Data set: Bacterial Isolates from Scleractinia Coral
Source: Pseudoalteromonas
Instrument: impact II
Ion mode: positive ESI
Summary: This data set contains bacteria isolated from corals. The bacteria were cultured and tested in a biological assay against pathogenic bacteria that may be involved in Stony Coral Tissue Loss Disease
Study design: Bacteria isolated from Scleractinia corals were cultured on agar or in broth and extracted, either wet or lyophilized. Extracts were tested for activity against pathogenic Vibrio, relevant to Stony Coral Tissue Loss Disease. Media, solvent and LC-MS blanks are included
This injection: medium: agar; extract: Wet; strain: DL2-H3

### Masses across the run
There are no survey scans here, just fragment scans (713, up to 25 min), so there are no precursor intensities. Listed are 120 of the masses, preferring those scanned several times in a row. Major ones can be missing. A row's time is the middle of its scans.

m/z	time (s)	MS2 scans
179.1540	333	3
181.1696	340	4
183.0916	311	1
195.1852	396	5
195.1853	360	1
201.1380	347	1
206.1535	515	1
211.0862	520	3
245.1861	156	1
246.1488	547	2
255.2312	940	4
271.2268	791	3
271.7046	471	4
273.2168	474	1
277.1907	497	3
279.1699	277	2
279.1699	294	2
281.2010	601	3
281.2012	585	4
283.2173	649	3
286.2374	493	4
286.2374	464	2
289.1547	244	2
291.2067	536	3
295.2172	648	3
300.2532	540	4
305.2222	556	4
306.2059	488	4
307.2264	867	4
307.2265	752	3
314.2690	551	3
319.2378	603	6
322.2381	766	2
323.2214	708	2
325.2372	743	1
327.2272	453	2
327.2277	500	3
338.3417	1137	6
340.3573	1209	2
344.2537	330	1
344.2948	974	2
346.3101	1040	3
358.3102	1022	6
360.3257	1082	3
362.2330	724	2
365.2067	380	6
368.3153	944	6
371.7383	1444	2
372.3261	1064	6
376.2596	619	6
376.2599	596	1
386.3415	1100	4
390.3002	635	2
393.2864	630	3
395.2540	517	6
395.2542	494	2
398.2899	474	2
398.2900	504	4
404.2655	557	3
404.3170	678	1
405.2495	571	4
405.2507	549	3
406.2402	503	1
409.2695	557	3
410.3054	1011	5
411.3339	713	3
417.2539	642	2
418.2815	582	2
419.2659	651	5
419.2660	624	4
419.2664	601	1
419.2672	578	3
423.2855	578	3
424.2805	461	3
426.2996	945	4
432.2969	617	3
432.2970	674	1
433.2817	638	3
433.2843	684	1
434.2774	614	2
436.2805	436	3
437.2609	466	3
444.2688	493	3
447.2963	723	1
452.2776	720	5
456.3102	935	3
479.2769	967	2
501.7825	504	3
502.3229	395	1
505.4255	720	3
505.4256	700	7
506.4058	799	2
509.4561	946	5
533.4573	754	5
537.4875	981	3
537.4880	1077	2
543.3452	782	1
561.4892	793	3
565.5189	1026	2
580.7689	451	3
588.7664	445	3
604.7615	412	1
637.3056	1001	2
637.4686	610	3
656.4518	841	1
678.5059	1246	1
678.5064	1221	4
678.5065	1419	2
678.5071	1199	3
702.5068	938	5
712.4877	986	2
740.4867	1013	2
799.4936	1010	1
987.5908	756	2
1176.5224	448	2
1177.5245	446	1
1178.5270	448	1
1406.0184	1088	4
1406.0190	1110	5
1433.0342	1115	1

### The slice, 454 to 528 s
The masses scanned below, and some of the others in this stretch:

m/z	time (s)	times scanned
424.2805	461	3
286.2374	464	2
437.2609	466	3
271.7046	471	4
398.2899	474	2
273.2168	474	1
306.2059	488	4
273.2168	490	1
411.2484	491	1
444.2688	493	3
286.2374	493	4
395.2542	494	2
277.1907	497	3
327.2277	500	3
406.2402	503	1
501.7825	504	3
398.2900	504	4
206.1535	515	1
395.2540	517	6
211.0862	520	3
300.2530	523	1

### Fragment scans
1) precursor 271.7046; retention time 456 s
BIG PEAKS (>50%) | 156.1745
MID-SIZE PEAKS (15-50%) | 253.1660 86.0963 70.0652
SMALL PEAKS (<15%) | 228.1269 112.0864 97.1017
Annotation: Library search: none. No formula scored well. Small ions: 70.0652 C4H8N+. Commonly read as 70.0652 (proline immonium), though other structures fit.

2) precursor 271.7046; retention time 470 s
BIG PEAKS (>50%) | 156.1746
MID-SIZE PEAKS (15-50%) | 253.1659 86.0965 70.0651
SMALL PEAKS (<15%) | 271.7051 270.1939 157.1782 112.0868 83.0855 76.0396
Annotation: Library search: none. No formula scored well. Small ions: 70.0651 C4H8N+. Commonly read as 70.0651 (proline immonium), though other structures fit.

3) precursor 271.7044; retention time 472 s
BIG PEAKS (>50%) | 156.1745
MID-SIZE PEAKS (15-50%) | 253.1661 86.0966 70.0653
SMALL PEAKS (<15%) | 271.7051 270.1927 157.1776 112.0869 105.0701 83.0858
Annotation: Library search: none. No formula scored well. Small ions: 70.0653 C4H8N+. Commonly read as 70.0653 (proline immonium), though other structures fit.

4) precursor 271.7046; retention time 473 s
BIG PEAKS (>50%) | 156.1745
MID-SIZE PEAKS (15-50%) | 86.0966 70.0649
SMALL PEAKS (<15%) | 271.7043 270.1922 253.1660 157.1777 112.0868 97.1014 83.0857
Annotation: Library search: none. No formula scored well. Small ions: 70.0649 C4H8N+. Commonly read as 70.0649 (proline immonium), though other structures fit.

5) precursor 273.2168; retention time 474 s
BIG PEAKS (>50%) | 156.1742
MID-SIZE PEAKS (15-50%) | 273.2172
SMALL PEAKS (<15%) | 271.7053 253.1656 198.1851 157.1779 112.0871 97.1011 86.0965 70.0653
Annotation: C14H29N2O3+; most likely C14H28N2O3 as [M+H]+. No structure assigned. Estimated probability 0.98.
Peak formulas, by exact mass: m/z 273.2172 C14H29N2O3+ precursor; m/z 156.1742 C10H22N+; m/z 97.1011 C7H13+; m/z 86.0965 C5H12N+; m/z 70.0653 C4H8N+
Ranked candidates for C14H28N2O3 [M+H]+: CCCCCCCCCC(N)CC(=O)NCC(=O)O (in silico) 0.21; something else 0.79

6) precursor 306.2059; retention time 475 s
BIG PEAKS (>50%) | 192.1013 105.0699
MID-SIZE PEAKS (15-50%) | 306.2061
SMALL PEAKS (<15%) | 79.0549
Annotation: C18H28NO3+; most likely C18H27NO3 as [M+H]+. No structure assigned. Estimated probability 0.87.
Peak formulas, by exact mass: m/z 306.2061 C18H28NO3+ precursor; m/z 192.1013 C11H14NO2+; m/z 105.0699 C8H9+

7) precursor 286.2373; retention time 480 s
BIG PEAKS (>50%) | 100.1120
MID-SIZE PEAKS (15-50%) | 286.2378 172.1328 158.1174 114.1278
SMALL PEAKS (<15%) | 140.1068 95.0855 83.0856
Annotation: Ion formula C16H32NO3+; adduct and structure open. Estimated probability 0.98.
Peak formulas, by exact mass: m/z 286.2378 C16H32NO3+ precursor; m/z 172.1328 C9H18NO2+; m/z 158.1174 C8H16NO2+; m/z 140.1068 C8H14NO+; m/z 114.1278 C7H16N+; m/z 100.1120 C6H14N+; m/z 95.0855 C7H11+

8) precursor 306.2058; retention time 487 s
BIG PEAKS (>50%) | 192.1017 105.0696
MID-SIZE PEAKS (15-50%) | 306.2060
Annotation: C18H28NO3+; most likely C18H27NO3 as [M+H]+. No structure assigned. Estimated probability 0.89.
Peak formulas, by exact mass: m/z 306.2060 C18H28NO3+ precursor; m/z 192.1017 C11H14NO2+; m/z 105.0696 C8H9+

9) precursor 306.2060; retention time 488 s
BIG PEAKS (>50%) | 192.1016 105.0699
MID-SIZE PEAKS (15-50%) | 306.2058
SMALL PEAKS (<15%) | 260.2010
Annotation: C18H28NO3+; most likely C18H27NO3 as [M+H]+. No structure assigned. Estimated probability 0.87.
Peak formulas, by exact mass: m/z 306.2058 C18H28NO3+ precursor; m/z 192.1016 C11H14NO2+; m/z 105.0699 C8H9+

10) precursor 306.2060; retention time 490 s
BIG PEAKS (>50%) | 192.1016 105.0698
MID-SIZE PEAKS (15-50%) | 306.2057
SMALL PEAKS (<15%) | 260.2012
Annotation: C18H28NO3+; most likely C18H27NO3 as [M+H]+. No structure assigned. Estimated probability 0.87. Class: Carboxylic acids and derivatives.
Peak formulas, by exact mass: m/z 306.2057 C18H28NO3+ precursor; m/z 192.1016 C11H14NO2+; m/z 105.0698 C8H9+

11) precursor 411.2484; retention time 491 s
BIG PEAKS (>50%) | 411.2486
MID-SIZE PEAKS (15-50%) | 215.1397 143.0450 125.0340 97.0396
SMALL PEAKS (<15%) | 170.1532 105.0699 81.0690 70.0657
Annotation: Ion formula C21H35N2O6+; adduct and structure open. Estimated probability 0.92.
Peak formulas, by exact mass: m/z 411.2486 C21H35N2O6+ precursor; m/z 215.1397 C10H19N2O3+; m/z 170.1532 C10H20NO+; m/z 143.0450 C5H7N2O3+; m/z 125.0340 C5H5N2O2+; m/z 105.0699 C8H9+; m/z 97.0396 C4H5N2O+; m/z 81.0690 C6H9+; m/z 70.0657 C4H8N+

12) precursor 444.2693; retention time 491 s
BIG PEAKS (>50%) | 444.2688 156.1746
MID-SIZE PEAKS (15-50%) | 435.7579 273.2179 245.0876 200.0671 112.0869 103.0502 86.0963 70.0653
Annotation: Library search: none. No formula scored well. Small ions: 156.1746 C10H22N+, 112.0869 C5H10N3+, 103.0502 C3H7N2O2+, 86.0963 C5H12N+, 70.0653 C4H8N+. Commonly read as 86.0963 (leucine or isoleucine immonium), 70.0653 (proline immonium), though other structures fit.

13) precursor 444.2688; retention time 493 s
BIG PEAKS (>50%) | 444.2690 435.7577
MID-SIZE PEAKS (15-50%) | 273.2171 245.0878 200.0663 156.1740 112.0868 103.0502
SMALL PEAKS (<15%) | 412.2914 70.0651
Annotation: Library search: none. No formula scored well. Small ions: 156.1740 C10H22N+, 112.0868 C5H10N3+, 103.0502 C3H7N2O2+, 70.0651 C4H8N+. Commonly read as 70.0651 (proline immonium), though other structures fit.

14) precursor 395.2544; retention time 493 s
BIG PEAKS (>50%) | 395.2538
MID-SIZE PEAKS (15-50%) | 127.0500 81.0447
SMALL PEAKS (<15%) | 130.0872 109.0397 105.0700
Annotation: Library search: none. Candidate ion formulas, none certain: C21H35N2O5+, score 0.57. If right, neutral C21H34N2O5, [M+H]+. Assuming C21H35N2O5+: assigned ions: 127.0500 C5H7N2O2+, 109.0397 C5H5N2O+, 105.0700 C8H9+, 81.0447 C4H5N2+.

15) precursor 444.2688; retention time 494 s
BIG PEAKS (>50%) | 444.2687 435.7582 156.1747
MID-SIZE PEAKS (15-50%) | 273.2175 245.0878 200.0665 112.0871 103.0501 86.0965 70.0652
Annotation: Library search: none. No formula scored well. Small ions: 156.1747 C10H22N+, 103.0501 C3H7N2O2+, 86.0965 C5H12N+, 70.0652 C4H8N+. Commonly read as 86.0965 (leucine or isoleucine immonium), 70.0652 (proline immonium), though other structures fit.

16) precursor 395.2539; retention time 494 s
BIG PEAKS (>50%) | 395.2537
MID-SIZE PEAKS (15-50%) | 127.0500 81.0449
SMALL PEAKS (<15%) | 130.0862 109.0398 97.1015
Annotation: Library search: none. Candidate ion formulas, none certain: C21H35N2O5+, score 0.84. If right, neutral C21H34N2O5, [M+H]+. Assuming C21H35N2O5+: fragment formulas: 130.0862 C6H12NO2+, 127.0500 C5H7N2O2+, 109.0398 C5H5N2O+, 97.1015 C7H13+, 81.0449 C4H5N2+.

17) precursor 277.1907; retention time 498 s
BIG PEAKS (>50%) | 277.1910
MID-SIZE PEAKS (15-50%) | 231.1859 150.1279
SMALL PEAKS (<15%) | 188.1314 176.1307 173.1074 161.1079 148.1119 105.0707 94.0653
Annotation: Ion formula C16H25N2O2+; adduct and structure open. Estimated probability 0.99.
Peak formulas, by exact mass: m/z 277.1910 C16H25N2O2+ precursor; m/z 231.1859 C15H23N2+; m/z 188.1314 C12H16N2+•; m/z 173.1074 C11H13N2+; m/z 161.1079 C10H13N2+; m/z 150.1279 C10H16N+; m/z 148.1119 C10H14N+; m/z 105.0707 C8H9+; m/z 94.0653 C6H8N+

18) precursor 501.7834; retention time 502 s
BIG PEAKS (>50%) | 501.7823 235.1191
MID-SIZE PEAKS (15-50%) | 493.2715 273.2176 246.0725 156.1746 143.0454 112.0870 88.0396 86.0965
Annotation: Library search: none. No formula scored well. Small ions: 156.1746 C10H22N+, 143.0454 C5H7N2O3+, 112.0870 C5H10N3+, 88.0396 C3H6NO2+, 86.0965 C5H12N+. Commonly read as 86.0965 (leucine or isoleucine immonium), though other structures fit.

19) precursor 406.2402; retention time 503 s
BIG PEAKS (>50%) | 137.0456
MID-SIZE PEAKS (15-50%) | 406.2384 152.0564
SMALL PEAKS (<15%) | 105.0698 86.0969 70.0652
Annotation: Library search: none. No formula scored well. Small ions: 137.0456 C5H5N4O+, 105.0698 C8H9+.

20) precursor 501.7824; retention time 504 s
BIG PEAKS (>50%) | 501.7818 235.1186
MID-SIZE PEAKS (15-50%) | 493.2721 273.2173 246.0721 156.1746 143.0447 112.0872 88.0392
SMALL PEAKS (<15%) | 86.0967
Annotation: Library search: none. No formula scored well. Small ions: 156.1746 C10H22N+, 143.0447 C5H7N2O3+, 88.0392 C3H6NO2+, 86.0967 C5H12N+. Commonly read as 86.0967 (leucine or isoleucine immonium), though other structures fit.

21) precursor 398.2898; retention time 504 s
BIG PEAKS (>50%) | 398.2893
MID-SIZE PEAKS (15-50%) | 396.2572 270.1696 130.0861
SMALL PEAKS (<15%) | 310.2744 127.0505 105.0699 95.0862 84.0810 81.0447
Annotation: C22H40NO5+; most likely C22H39NO5 as [M+H]+. No structure assigned. Estimated probability 0.82.
Peak formulas, by exact mass: m/z 398.2893 C22H40NO5+ precursor; m/z 310.2744 C19H36NO2+; m/z 270.1696 C14H24NO4+; m/z 130.0861 C6H12NO2+; m/z 105.0699 C8H9+; m/z 95.0862 C7H11+; m/z 84.0810 C5H10N+

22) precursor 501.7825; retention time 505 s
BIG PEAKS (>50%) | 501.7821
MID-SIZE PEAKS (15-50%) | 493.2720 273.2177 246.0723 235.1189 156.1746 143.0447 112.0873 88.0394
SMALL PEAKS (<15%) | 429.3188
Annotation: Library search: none. No formula scored well. Small ions: 156.1746 C10H22N+, 143.0447 C5H7N2O3+, 88.0394 C3H6NO2+.

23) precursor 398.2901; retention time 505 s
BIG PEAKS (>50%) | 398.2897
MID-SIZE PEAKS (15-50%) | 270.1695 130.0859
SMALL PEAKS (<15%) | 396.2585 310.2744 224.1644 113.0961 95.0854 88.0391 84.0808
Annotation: C22H40NO5+; most likely C22H39NO5 as [M+H]+. No structure assigned. Estimated probability 0.84.
Peak formulas, by exact mass: m/z 398.2897 C22H40NO5+ precursor; m/z 310.2744 C19H36NO2+; m/z 270.1695 C14H24NO4+; m/z 224.1644 C13H22NO2+; m/z 130.0859 C6H12NO2+; m/z 113.0961 C7H13O+; m/z 95.0854 C7H11+; m/z 88.0391 C3H6NO2+; m/z 84.0808 C5H10N+

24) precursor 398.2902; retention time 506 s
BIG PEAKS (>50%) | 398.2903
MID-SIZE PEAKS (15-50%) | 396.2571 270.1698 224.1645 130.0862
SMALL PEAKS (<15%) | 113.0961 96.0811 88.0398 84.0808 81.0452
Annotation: C22H40NO5+; most likely C22H39NO5 as [M+H]+. No structure assigned. Estimated probability 0.84.
Peak formulas, by exact mass: m/z 398.2903 C22H40NO5+ precursor; m/z 270.1698 C14H24NO4+; m/z 224.1645 C13H22NO2+; m/z 130.0862 C6H12NO2+; m/z 113.0961 C7H13O+; m/z 96.0811 C6H10N+; m/z 88.0398 C3H6NO2+; m/z 84.0808 C5H10N+

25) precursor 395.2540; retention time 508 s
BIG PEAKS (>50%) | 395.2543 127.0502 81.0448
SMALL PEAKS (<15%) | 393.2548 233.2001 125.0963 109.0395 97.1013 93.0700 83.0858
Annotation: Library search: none. Candidate ion formulas, none certain: C21H35N2O5+, score 0.83. If right, neutral C21H34N2O5, [M+H]+. Assuming C21H35N2O5+: fragments: 233.2001 C15H25N2+, 127.0502 C5H7N2O2+, 125.0963 C8H13O+, 109.0395 C5H5N2O+, 97.1013 C7H13+, 93.0700 C7H9+, 83.0858 C6H11+, 81.0448 C4H5N2+.

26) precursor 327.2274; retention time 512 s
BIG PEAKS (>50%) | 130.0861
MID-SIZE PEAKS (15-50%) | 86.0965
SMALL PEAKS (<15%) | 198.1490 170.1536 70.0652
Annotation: Ion formula C17H31N2O4+; adduct and structure open. Estimated probability 1.00.
Peak formulas, by exact mass: m/z 198.1490 C11H20NO2+; m/z 170.1536 C10H20NO+; m/z 130.0861 C6H12NO2+; m/z 86.0965 C5H12N+; m/z 70.0652 C4H8N+

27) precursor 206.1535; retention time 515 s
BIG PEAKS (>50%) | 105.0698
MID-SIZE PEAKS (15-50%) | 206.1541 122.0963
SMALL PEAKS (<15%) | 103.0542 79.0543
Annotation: C13H20NO+; most likely C13H19NO as [M+H]+. No structure assigned. Estimated probability 0.98.
Peak formulas, by exact mass: m/z 206.1541 C13H20NO+ precursor; m/z 122.0963 C8H12N+; m/z 105.0698 C8H9+; m/z 103.0542 C8H7+; m/z 79.0543 C6H7+
Ranked candidates for C13H19NO [M+H]+: N-(2-phenylethyl)pentanamide, CCCCC(=O)NCCc1ccccc1 0.19; 3-methyl-n-(2-phenylethyl)butanamide, CC(C)CC(=O)NCCc1ccccc1 0.19; 2-Methylbutyric acid 2-phenylethylamide, CCC(C)C(=O)NCCc1ccccc1 0.03; something else 0.59

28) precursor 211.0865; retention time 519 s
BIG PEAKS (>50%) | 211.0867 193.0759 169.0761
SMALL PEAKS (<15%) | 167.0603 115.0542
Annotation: Likely 1-acetyl beta carboline, CC(=O)c1nccc2c1[nH]c1ccccc12 (C13H10N2O, [M+H]+). Estimated probability 0.74.
Peak formulas, by exact mass: m/z 211.0867 C13H11N2O+ precursor; m/z 193.0759 C13H9N2+; m/z 169.0761 C11H9N2+; m/z 167.0603 C11H7N2+; m/z 115.0542 C9H7+
Ranked candidates for C13H10N2O [M+H]+: 1-acetyl beta carboline, CC(=O)c1nccc2c1[nH]c1ccccc12 0.74; 1-(3H-benzo[e]benzimidazol-2-yl)ethanone, CC(=O)c1nc2c(ccc3ccccc32)[nH]1 0.05; something else 0.21

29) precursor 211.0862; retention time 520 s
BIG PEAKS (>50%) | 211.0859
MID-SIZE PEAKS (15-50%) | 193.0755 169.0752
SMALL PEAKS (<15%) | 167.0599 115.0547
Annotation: Likely 1-acetyl beta carboline, CC(=O)c1nccc2c1[nH]c1ccccc12 (C13H10N2O, [M+H]+). Estimated probability 0.74.
Peak formulas, by exact mass: m/z 211.0859 C13H11N2O+ precursor; m/z 193.0755 C13H9N2+; m/z 169.0752 C11H9N2+; m/z 167.0599 C11H7N2+; m/z 115.0547 C9H7+
Ranked candidates for C13H10N2O [M+H]+: 1-acetyl beta carboline, CC(=O)c1nccc2c1[nH]c1ccccc12 0.74; 1-(3H-benzo[e]benzimidazol-2-yl)ethanone, CC(=O)c1nc2c(ccc3ccccc32)[nH]1 0.05; something else 0.21

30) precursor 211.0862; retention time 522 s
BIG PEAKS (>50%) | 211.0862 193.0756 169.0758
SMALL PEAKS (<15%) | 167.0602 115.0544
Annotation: Likely 1-acetyl beta carboline, CC(=O)c1nccc2c1[nH]c1ccccc12 (C13H10N2O, [M+H]+). Estimated probability 0.74.
Peak formulas, by exact mass: m/z 211.0862 C13H11N2O+ precursor; m/z 193.0756 C13H9N2+; m/z 169.0758 C11H9N2+; m/z 167.0602 C11H7N2+; m/z 115.0544 C9H7+
Ranked candidates for C13H10N2O [M+H]+: 1-acetyl beta carboline, CC(=O)c1nccc2c1[nH]c1ccccc12 0.74; 1-(3H-benzo[e]benzimidazol-2-yl)ethanone, CC(=O)c1nc2c(ccc3ccccc32)[nH]1 0.05; something else 0.21

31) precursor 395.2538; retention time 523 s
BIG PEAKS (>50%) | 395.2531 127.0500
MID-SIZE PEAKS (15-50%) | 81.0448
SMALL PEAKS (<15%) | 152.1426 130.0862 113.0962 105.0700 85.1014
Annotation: Ion formula probably C21H35N2O5+. Estimated probability 0.76.
Peak formulas, by exact mass: m/z 395.2531 C21H35N2O5+ precursor; m/z 152.1426 C10H18N+; m/z 130.0862 C6H12NO2+; m/z 127.0500 C5H7N2O2+; m/z 113.0962 C7H13O+; m/z 105.0700 C8H9+; m/z 85.1014 C6H13+; m/z 81.0448 C4H5N2+

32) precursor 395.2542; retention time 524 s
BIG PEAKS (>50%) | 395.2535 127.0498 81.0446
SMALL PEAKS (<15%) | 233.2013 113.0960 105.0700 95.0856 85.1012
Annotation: Ion formula probably C21H35N2O5+. Estimated probability 0.76.
Peak formulas, by exact mass: m/z 395.2535 C21H35N2O5+ precursor; m/z 233.2013 C15H25N2+; m/z 127.0498 C5H7N2O2+; m/z 113.0960 C7H13O+; m/z 105.0700 C8H9+; m/z 85.1012 C6H13+; m/z 81.0446 C4H5N2+

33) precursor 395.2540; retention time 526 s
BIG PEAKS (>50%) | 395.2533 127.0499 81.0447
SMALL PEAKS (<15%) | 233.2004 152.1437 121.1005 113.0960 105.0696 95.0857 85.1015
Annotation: Ion formula probably C21H35N2O5+. Estimated probability 0.76.
Peak formulas, by exact mass: m/z 395.2533 C21H35N2O5+ precursor; m/z 233.2004 C15H25N2+; m/z 127.0499 C5H7N2O2+; m/z 113.0960 C7H13O+; m/z 105.0696 C8H9+; m/z 85.1015 C6H13+; m/z 81.0447 C4H5N2+

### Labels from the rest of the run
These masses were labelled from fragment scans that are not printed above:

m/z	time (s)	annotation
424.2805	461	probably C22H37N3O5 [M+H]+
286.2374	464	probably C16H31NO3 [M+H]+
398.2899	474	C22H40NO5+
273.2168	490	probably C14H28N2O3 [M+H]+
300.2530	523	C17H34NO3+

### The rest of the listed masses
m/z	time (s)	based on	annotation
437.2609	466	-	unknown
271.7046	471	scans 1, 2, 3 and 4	unknown
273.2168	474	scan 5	probably C14H28N2O3 [M+H]+
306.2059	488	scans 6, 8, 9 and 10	probably C18H27NO3 [M+H]+
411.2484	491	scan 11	C21H35N2O6+
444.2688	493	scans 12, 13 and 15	unknown
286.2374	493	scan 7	C16H32NO3+
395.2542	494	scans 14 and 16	unknown
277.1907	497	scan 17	C16H25N2O2+
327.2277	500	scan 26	C17H31N2O4+
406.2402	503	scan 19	unknown
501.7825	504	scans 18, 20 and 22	unknown
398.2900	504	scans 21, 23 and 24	probably C22H39NO5 [M+H]+
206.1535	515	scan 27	probably C13H19NO [M+H]+
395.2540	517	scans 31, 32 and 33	tentatively C21H35N2O5+
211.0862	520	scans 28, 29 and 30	likely 1-acetyl beta carboline, C13H10N2O [M+H]+